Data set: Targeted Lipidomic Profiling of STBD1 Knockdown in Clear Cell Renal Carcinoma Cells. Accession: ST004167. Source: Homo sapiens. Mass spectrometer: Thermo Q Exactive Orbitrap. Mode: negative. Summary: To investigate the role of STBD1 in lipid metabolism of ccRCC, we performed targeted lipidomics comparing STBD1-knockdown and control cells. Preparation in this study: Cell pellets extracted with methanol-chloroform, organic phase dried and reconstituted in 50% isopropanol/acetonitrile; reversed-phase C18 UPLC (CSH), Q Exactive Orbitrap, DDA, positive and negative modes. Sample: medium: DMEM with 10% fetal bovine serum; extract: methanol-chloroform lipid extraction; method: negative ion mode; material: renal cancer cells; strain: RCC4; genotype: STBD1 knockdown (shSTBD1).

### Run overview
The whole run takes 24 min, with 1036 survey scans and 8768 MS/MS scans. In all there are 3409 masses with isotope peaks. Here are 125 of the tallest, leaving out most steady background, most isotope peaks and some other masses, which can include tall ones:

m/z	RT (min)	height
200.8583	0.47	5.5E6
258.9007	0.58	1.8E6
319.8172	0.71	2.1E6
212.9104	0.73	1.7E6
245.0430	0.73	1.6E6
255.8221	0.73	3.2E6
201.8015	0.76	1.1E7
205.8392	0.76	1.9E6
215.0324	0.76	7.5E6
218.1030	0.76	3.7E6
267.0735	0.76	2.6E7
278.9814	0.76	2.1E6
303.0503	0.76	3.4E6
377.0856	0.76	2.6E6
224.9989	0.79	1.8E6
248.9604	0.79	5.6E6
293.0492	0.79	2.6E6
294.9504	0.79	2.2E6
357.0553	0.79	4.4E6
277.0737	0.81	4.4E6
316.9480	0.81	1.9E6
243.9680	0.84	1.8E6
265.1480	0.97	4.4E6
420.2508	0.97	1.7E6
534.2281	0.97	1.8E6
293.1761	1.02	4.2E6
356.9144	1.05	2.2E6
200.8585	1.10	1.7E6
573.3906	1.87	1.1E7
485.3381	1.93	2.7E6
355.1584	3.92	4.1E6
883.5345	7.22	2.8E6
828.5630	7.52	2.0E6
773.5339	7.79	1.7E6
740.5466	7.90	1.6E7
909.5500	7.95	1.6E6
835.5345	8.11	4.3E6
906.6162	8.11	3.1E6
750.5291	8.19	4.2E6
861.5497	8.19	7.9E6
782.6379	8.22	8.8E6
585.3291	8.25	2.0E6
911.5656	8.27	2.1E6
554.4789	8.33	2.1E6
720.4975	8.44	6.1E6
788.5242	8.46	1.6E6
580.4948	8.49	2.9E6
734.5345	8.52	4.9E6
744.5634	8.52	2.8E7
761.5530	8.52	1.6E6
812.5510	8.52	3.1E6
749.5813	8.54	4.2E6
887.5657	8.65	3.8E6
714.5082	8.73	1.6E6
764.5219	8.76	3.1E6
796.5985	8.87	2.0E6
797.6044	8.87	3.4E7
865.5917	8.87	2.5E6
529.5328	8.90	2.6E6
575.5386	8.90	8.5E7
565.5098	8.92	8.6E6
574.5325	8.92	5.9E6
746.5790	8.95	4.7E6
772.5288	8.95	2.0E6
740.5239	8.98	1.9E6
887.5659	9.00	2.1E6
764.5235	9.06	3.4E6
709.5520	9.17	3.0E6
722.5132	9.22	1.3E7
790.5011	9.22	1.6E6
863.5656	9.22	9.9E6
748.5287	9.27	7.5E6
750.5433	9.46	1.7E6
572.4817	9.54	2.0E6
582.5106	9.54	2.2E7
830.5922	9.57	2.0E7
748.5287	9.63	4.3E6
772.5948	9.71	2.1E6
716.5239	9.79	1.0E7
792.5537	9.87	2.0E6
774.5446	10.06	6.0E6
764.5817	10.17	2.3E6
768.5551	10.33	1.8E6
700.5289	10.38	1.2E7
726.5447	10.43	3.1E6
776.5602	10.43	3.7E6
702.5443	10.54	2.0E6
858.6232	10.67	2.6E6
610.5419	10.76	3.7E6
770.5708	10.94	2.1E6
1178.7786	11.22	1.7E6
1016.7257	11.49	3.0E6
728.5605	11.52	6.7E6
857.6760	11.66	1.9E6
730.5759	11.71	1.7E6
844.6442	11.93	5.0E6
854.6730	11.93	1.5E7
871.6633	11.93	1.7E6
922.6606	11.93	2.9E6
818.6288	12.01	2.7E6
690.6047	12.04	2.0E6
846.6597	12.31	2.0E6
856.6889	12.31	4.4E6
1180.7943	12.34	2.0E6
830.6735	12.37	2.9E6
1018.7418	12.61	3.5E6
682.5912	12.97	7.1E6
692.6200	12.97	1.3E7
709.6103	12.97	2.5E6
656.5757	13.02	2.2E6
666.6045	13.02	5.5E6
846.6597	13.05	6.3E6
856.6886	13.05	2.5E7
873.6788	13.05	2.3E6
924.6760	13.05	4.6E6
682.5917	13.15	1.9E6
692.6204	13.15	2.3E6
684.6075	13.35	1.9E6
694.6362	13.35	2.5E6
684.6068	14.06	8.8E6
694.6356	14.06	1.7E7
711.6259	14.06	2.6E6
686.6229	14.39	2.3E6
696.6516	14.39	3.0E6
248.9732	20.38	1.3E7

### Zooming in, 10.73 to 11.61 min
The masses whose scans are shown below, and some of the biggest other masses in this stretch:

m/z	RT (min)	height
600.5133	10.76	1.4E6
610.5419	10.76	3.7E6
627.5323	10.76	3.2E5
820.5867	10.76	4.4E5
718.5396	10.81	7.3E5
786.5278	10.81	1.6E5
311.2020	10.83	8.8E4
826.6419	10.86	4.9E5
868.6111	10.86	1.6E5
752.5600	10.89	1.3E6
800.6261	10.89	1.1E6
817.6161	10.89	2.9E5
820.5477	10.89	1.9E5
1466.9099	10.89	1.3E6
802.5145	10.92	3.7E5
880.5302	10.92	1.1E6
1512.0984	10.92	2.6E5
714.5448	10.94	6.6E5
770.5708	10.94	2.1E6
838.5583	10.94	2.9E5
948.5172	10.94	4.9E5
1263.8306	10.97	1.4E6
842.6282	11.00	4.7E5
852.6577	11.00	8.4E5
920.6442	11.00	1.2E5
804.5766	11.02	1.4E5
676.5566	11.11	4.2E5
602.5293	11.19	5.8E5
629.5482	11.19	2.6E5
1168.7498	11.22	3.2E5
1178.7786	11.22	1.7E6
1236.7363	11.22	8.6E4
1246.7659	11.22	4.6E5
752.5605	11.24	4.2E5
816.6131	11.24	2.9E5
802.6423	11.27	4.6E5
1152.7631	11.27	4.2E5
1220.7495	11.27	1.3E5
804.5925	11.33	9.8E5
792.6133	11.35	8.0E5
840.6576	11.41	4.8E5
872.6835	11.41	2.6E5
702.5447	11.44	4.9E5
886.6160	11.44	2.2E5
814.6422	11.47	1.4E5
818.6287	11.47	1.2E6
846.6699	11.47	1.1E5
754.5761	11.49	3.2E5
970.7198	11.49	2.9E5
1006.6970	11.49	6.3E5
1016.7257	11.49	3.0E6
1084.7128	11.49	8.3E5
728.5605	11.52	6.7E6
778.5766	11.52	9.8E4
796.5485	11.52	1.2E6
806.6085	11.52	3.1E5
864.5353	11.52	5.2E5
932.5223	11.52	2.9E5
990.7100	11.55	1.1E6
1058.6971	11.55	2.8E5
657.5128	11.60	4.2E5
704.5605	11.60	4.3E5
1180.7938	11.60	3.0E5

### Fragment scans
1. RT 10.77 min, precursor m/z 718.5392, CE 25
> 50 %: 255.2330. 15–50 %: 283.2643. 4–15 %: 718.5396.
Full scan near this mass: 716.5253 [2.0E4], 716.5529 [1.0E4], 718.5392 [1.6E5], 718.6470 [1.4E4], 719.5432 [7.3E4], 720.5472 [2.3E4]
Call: The ion is C39H77NO8P-. Class: Glycerophospholipids.
Peak formulas, by exact mass: m/z 255.2330 C16H31O2-; m/z 283.2643 C18H35O2-; m/z 718.5396 C39H77NO8P- precursor

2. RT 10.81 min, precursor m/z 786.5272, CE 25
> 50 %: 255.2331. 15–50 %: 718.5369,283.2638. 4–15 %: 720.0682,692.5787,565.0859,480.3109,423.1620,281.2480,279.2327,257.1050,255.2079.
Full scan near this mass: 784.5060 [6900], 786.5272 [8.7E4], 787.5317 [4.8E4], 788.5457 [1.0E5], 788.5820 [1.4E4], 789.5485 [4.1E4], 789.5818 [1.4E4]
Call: A weak lead: PE 34:0, C39H78NO8P, [M-H+HCOONa]-. Another ion of the same compound would help confirm this.
Peak formulas, by exact mass: m/z 255.2331 C16H31O2-; m/z 279.2327 C18H31O2-; m/z 281.2480 C18H33O2-; m/z 283.2638 C18H35O2-

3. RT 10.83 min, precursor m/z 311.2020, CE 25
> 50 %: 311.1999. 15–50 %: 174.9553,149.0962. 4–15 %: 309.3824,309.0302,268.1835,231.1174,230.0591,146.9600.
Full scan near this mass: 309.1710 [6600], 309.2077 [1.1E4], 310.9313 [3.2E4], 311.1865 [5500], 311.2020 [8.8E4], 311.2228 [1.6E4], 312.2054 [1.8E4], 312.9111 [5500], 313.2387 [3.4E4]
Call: Best ion formula, uncertain: C21H27O2-.

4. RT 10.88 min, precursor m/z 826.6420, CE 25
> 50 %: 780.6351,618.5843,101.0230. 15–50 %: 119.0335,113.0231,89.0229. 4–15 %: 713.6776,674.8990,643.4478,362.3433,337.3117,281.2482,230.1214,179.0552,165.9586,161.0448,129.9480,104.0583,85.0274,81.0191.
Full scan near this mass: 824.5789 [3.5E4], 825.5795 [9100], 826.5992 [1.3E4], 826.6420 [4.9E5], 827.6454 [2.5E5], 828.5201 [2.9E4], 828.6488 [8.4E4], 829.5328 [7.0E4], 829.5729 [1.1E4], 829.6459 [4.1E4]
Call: The ion is C47H88NO10-.
Peak formulas, by exact mass: m/z 161.0448 C6H9O5-; m/z 179.0552 C6H11O6-; m/z 281.2482 C18H33O2-; m/z 337.3117 C22H41O2-; m/z 362.3433 C24H44NO-; m/z 618.5843 C40H76NO3-; m/z 780.6351 C46H86NO8- (CH2O2 lost)

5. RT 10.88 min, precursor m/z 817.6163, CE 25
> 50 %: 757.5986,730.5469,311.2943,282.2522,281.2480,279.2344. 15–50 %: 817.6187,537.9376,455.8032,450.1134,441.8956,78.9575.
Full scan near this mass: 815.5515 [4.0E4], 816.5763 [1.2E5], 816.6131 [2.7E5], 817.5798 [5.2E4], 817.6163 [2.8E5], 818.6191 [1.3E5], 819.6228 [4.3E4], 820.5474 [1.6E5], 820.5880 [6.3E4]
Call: Best ion formula, uncertain: C45H87NO9P-. What was isolated is the M+1 isotope of that ion.

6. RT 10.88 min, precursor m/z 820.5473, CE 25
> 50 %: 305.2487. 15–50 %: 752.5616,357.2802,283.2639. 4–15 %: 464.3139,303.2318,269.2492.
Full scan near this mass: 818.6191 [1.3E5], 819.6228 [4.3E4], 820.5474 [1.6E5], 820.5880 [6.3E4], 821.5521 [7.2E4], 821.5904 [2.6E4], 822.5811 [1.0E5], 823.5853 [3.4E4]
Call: Probably PE O-38:4, C43H80NO7P, as [M-H+HCOONa]-. Another ion of the same compound would help confirm this.
Peak formulas, by exact mass: m/z 269.2492 C17H33O2-; m/z 283.2639 C18H35O2-; m/z 305.2487 C20H33O2-; m/z 357.2802 C24H37O2-; m/z 752.5616 C43H79NO7P- (CHNaO2 lost)

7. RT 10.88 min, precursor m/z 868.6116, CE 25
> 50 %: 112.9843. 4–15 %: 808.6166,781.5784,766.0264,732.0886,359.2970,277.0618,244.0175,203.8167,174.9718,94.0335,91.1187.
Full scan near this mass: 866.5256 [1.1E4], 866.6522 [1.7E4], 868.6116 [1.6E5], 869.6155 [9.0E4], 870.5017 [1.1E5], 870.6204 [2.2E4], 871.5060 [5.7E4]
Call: Best ion formula, uncertain: C46H87NNaO12-. Another ion of the same compound would help confirm this.

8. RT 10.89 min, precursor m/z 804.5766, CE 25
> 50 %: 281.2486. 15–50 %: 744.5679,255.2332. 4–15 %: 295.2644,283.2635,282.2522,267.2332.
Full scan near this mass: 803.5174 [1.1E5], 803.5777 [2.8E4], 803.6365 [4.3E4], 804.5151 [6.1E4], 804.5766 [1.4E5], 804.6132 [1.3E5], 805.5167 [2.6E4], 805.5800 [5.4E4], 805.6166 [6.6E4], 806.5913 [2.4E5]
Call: Lipid PC 34:1 (C42H82NO8P, [M+HCOO]-); chains and positions are not fixed.
Peak formulas, by exact mass: m/z 255.2332 C16H31O2-; m/z 267.2332 C17H31O2-; m/z 281.2486 C18H33O2-; m/z 283.2635 C18H35O2-; m/z 295.2644 C19H35O2-

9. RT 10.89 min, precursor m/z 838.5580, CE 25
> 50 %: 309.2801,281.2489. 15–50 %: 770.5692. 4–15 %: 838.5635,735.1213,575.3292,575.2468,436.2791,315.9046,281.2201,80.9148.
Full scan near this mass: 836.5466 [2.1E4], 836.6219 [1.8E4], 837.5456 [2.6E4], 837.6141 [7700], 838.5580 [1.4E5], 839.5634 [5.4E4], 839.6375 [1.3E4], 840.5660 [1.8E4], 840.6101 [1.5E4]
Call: Probably PE 38:2, C43H82NO8P, as [M-H+HCOONa]-. Another ion of the same compound would help confirm this.
Peak formulas, by exact mass: m/z 281.2489 C18H33O2-; m/z 309.2801 C20H37O2-; m/z 838.5635 C44H82NNaO10P- precursor

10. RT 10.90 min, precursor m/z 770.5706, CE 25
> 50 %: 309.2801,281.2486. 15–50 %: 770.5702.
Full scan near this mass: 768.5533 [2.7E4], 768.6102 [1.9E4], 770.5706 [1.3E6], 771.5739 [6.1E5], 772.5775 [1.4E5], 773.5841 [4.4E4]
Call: Elutes with scan 9, and the two masses fit one molecule, C43H82NO8P, as [M-H+HCOONa]- there and [M-H]- here. phosphatidylethanolamine; PE 18:1_20:1; C43H82NO8P; [M-H]-.
Peak formulas, by exact mass: m/z 281.2486 C18H33O2-; m/z 309.2801 C20H37O2-; m/z 770.5702 C43H81NO8P- precursor

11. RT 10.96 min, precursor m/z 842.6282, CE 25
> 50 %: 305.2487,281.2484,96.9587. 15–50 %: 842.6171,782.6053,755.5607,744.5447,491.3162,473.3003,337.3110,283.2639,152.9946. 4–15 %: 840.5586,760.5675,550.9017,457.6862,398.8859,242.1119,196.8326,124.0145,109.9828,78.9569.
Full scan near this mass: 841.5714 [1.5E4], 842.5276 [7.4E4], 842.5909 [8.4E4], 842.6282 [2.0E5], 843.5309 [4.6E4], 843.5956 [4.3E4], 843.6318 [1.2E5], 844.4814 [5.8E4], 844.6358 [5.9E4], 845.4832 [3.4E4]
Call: A weak lead: PC O-38:3, C46H88NO7P, [M+HCOO]-.
Peak formulas, by exact mass: m/z 281.2484 C18H33O2-; m/z 283.2639 C18H35O2-; m/z 305.2487 C20H33O2-; m/z 337.3110 C22H41O2-; m/z 744.5447 C45H77O6P-•; m/z 755.5607 C43H80O8P- (C4H9NO lost); m/z 782.6053 C45H85NO7P- (C2H4O2 lost)

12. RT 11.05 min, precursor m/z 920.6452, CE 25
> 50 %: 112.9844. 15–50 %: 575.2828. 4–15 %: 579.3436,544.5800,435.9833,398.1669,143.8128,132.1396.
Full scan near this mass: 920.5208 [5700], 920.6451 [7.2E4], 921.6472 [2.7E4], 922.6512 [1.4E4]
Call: Best ion formula, uncertain: C50H91NNaO12-. Another ion of the same compound would help confirm this.

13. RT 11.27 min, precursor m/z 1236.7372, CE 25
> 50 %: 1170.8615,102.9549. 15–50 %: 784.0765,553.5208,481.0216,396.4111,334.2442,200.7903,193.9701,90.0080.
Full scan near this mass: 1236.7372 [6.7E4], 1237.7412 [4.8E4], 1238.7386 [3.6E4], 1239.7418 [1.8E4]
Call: Best ion formula, uncertain: C61H112ClNNaO20-. Another ion of the same compound would help confirm this. Some main peaks are unassigned, so the spectrum may be mixed.

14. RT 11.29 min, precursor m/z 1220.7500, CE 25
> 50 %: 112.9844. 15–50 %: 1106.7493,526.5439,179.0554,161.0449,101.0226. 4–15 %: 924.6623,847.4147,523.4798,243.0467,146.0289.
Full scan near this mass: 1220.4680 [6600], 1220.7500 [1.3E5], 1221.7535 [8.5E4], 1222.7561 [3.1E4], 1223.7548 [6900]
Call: Best ion formula, uncertain: C60H111NNaO22-. Another ion of the same compound would help confirm this.

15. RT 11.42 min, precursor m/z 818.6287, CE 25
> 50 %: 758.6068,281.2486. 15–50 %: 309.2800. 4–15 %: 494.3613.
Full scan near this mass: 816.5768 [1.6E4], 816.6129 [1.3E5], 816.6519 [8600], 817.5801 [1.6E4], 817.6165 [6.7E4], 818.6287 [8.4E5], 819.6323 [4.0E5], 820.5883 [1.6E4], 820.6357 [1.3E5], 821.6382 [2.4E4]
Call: A weak lead: PC O-36:1, C44H88NO7P, [M+HCOO]-.
Peak formulas, by exact mass: m/z 281.2486 C18H33O2-; m/z 309.2800 C20H37O2-; m/z 494.3613 C25H53NO6P-; m/z 758.6068 C43H85NO7P- (C2H4O2 lost)

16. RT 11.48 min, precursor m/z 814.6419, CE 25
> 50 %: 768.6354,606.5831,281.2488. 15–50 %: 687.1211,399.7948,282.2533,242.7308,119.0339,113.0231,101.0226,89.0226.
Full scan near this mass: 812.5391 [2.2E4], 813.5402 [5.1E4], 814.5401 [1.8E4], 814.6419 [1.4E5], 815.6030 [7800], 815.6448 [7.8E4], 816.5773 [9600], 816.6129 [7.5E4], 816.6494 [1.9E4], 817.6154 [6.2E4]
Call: The ion is C46H88NO10-.

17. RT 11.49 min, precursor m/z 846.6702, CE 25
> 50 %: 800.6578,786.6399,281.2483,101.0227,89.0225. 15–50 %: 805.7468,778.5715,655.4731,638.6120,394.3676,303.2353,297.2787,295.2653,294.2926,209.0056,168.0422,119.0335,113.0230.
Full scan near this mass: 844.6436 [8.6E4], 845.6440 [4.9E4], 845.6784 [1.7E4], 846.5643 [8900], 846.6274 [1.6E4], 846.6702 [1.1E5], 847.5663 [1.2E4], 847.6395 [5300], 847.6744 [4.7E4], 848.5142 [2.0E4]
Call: The ion is C47H92NO11-.

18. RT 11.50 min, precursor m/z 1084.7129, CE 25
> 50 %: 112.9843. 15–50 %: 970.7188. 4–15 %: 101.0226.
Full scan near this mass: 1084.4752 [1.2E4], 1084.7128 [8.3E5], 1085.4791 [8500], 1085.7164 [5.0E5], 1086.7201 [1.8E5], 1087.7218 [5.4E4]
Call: The ion is C56H103NNaO17-. Another ion of the same compound would help confirm this.

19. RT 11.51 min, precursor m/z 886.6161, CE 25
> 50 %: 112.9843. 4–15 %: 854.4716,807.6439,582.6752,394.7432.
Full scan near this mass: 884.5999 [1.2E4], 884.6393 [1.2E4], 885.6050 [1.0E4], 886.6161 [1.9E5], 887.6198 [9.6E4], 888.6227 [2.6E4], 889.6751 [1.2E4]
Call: Appears at about the same time as scan 15, and the two masses fit one molecule, C44H88NO7P, as [M+HCOO]- there and [M+HCOO+HCOONa]- here. The ion is then C46H90NNaO11P-.

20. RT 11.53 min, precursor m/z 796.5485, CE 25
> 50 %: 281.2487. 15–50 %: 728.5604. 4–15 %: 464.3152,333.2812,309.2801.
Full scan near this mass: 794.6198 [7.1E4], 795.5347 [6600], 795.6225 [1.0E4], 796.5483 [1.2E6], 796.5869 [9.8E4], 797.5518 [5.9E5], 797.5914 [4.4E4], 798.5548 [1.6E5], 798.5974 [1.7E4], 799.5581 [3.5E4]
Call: A weak lead: PE O-36:2, C41H80NO7P, [M-H+HCOONa]-. Another ion of the same compound would help confirm this.
Peak formulas, by exact mass: m/z 281.2487 C18H33O2-; m/z 309.2801 C20H37O2-; m/z 464.3152 C23H47NO6P-; m/z 728.5604 C41H79NO7P- (CHNaO2 lost)

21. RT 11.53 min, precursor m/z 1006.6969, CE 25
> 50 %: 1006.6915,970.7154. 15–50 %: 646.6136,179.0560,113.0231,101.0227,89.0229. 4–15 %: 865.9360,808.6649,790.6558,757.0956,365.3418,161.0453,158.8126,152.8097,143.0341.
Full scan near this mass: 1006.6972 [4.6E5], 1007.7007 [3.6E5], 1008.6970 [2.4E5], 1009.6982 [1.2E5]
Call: Best ion formula, uncertain: C54H101ClNO13-.

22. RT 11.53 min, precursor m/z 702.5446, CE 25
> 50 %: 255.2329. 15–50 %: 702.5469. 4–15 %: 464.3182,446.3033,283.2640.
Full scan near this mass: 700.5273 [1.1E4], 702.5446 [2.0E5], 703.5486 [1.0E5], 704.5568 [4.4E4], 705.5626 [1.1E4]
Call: Ion C39H77NO7P-, likely [M-H]- of C39H78NO7P; structure open. Class: Glycerophospholipids.
Peak formulas, by exact mass: m/z 255.2329 C16H31O2-; m/z 283.2640 C18H35O2-; m/z 446.3033 C23H45NO5P-; m/z 702.5469 C39H77NO7P- precursor

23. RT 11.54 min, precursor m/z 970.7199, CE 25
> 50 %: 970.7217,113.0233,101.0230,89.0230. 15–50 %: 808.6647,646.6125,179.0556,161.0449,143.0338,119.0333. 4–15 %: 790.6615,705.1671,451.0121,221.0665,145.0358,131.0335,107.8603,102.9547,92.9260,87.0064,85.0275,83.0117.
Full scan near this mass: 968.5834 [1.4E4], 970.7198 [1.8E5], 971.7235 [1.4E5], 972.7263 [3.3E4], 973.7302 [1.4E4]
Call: Comes out with scan 18, whose fragments include this mass, so it may be a piece broken off in the ion source. Without that clue: The ion is C54H100NO13-.

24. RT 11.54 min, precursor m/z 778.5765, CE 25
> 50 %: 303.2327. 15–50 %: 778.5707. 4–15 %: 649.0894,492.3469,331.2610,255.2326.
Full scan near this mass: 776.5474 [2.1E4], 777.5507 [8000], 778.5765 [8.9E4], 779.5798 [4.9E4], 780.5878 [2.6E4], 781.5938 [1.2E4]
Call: The ion is C45H81NO7P-. Class: Glycerophospholipids.
Peak formulas, by exact mass: m/z 255.2326 C16H31O2-; m/z 303.2327 C20H31O2-; m/z 492.3469 C25H51NO6P-; m/z 778.5707 C45H81NO7P- precursor

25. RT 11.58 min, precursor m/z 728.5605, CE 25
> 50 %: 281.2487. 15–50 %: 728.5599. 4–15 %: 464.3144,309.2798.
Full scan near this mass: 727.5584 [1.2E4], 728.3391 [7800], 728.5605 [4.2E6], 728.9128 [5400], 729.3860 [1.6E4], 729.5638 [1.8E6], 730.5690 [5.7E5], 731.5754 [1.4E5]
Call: Elutes with scan 20, and together they fit one molecule, C41H80NO7P, as [M-H+HCOONa]- there and [M-H]- here. The ion is then C41H79NO7P-.
Peak formulas, by exact mass: m/z 281.2487 C18H33O2-; m/z 309.2798 C20H37O2-; m/z 464.3144 C23H47NO6P-; m/z 728.5599 C41H79NO7P- precursor

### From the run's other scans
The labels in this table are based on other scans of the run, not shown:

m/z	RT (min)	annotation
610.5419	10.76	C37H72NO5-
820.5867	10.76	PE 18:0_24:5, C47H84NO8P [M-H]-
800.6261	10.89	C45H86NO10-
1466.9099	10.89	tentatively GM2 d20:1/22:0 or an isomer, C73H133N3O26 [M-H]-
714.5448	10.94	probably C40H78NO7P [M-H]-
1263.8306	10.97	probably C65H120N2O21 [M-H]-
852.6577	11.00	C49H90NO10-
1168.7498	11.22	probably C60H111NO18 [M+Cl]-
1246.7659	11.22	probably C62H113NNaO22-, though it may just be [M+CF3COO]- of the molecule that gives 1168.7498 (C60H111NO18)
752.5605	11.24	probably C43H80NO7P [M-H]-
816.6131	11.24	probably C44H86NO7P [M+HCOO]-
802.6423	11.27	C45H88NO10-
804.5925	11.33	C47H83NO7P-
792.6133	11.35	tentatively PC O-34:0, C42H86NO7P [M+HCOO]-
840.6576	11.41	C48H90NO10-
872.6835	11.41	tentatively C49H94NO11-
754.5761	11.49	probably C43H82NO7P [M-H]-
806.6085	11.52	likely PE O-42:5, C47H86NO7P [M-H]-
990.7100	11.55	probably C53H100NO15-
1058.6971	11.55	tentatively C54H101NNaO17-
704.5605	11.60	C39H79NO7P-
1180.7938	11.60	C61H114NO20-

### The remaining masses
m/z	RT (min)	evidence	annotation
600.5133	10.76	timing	probably [M+Cl]- of the molecule that gives 610.5419 (C36H71NO3)
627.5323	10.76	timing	probably [M+NO3]- of the molecule that gives 610.5419 (C36H71NO3)
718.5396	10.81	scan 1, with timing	probably [M-H]- of the molecule that gives 786.5278 (tentatively PE 34:0)
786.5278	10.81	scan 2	tentatively PE 34:0, C39H78NO8P [M-H+HCOONa]-
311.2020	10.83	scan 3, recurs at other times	tentatively C21H27O2- (perhaps background, or a peak's tail)
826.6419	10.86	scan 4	C47H88NO10-
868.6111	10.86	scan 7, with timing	probably [M+HCOO+HCOONa]- of the molecule that gives 800.6261 (C44H85NO8)
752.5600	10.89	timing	probably [M-H]- of the molecule that gives 820.5477 (likely PE O-38:4)
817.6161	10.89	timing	probably [M+NO3]- of the molecule that gives 800.6261 (C44H85NO8)
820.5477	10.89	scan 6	likely PE O-38:4, C43H80NO7P [M-H+HCOONa]-
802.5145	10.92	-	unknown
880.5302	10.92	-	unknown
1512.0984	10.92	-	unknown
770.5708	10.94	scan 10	PE 18:1_20:1, C43H82NO8P [M-H]-
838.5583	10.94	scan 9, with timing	probably [M-H+HCOONa]- of the molecule that gives 770.5708 (PE 18:1_20:1)
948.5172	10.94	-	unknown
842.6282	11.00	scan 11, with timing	tentatively PC O-38:3, C46H88NO7P [M+HCOO]-, though it may just be [M+Cl]- of the molecule that gives 852.6577 (C48H89NO8)
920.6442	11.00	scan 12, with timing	probably [M+HCOO+HCOONa]- of the molecule that gives 852.6577 (C48H89NO8)
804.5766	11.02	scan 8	PC 34:1, C42H82NO8P [M+HCOO]-
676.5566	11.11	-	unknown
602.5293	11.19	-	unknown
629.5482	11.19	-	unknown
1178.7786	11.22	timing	probably [M+HCOO]- of the molecule that gives 1168.7498 (C60H111NO18)
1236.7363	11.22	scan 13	tentatively C61H112ClNNaO20- (the spectrum may be mixed)
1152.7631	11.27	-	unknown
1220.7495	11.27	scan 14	tentatively C60H111NNaO22-
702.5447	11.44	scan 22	probably C39H78NO7P [M-H]-
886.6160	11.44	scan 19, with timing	probably [M+HCOO+HCOONa]- of the molecule that gives 818.6287 (tentatively PC O-36:1)
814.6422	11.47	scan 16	probably C46H88NO10-
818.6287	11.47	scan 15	tentatively PC O-36:1, C44H88NO7P [M+HCOO]-
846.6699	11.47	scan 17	probably C47H92NO11-
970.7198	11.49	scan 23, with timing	C54H100NO13-, probably an in-source fragment of the molecule that gives 1084.7128 (C56H103NNaO17-)
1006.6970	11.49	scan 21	tentatively C54H101ClNO13-, which with 1016.7257 fits [M+Cl]- of C54H101NO13
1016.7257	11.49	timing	probably [M+HCOO]- of the molecule that gives 1006.6970 (tentatively C54H101NO13)
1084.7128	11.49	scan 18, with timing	probably C56H103NNaO17-, though it may just be [M+CF3COO]- of the molecule that gives 1006.6970 (tentatively C54H101NO13)
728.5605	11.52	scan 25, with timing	probably [M-H]- of the molecule that gives 796.5485 (tentatively PE O-36:2)
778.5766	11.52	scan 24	C45H81NO7P-
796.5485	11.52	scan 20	tentatively PE O-36:2, C41H80NO7P [M-H+HCOONa]-
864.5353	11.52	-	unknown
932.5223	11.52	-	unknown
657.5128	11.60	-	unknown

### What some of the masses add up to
- At 10.76 min, 3 masses probably come from one molecule, C36H71NO3: 610.5419 [M+HCOO]-, 600.5133 [M+Cl]- and 627.5323 [M+NO3]-.
- At 10.81 min, 2 masses probably come from one molecule, tentatively PE 34:0 (C39H78NO8P): 786.5278 [M-H+HCOONa]- and 718.5396 [M-H]-.
- At 10.89 min, 2 masses probably come from one molecule, likely PE O-38:4 (C43H80NO7P): 820.5477 [M-H+HCOONa]- and 752.5600 [M-H]-.
- At 10.89 min, 3 masses probably come from one molecule, C44H85NO8: 800.6261 [M+HCOO]-, 817.6161 [M+NO3]- and 868.6111 [M+HCOO+HCOONa]-.
- At 10.94 min, 2 masses probably come from one molecule, PE 18:1_20:1 (C43H82NO8P): 770.5708 [M-H]- and 838.5583 [M-H+HCOONa]-.
- At 11.00 min, 2 masses probably come from one molecule, C48H89NO8: 852.6577 [M+HCOO]- and 920.6442 [M+HCOO+HCOONa]-.
- At 11.22 min, 2 masses probably come from one molecule, C60H111NO18: 1168.7498 [M+Cl]- and 1178.7786 [M+HCOO]-.
- At 11.47 min, 2 masses probably come from one molecule, tentatively PC O-36:1 (C44H88NO7P): 818.6287 [M+HCOO]- and 886.6160 [M+HCOO+HCOONa]-.
- At 11.49 min, 2 masses probably come from one molecule, C54H101NO13: 1006.6970 [M+Cl]- and 1016.7257 [M+HCOO]-.
- At 11.52 min, 2 masses probably come from one molecule, tentatively PE O-36:2 (C41H80NO7P): 796.5485 [M-H+HCOONa]- and 728.5605 [M-H]-.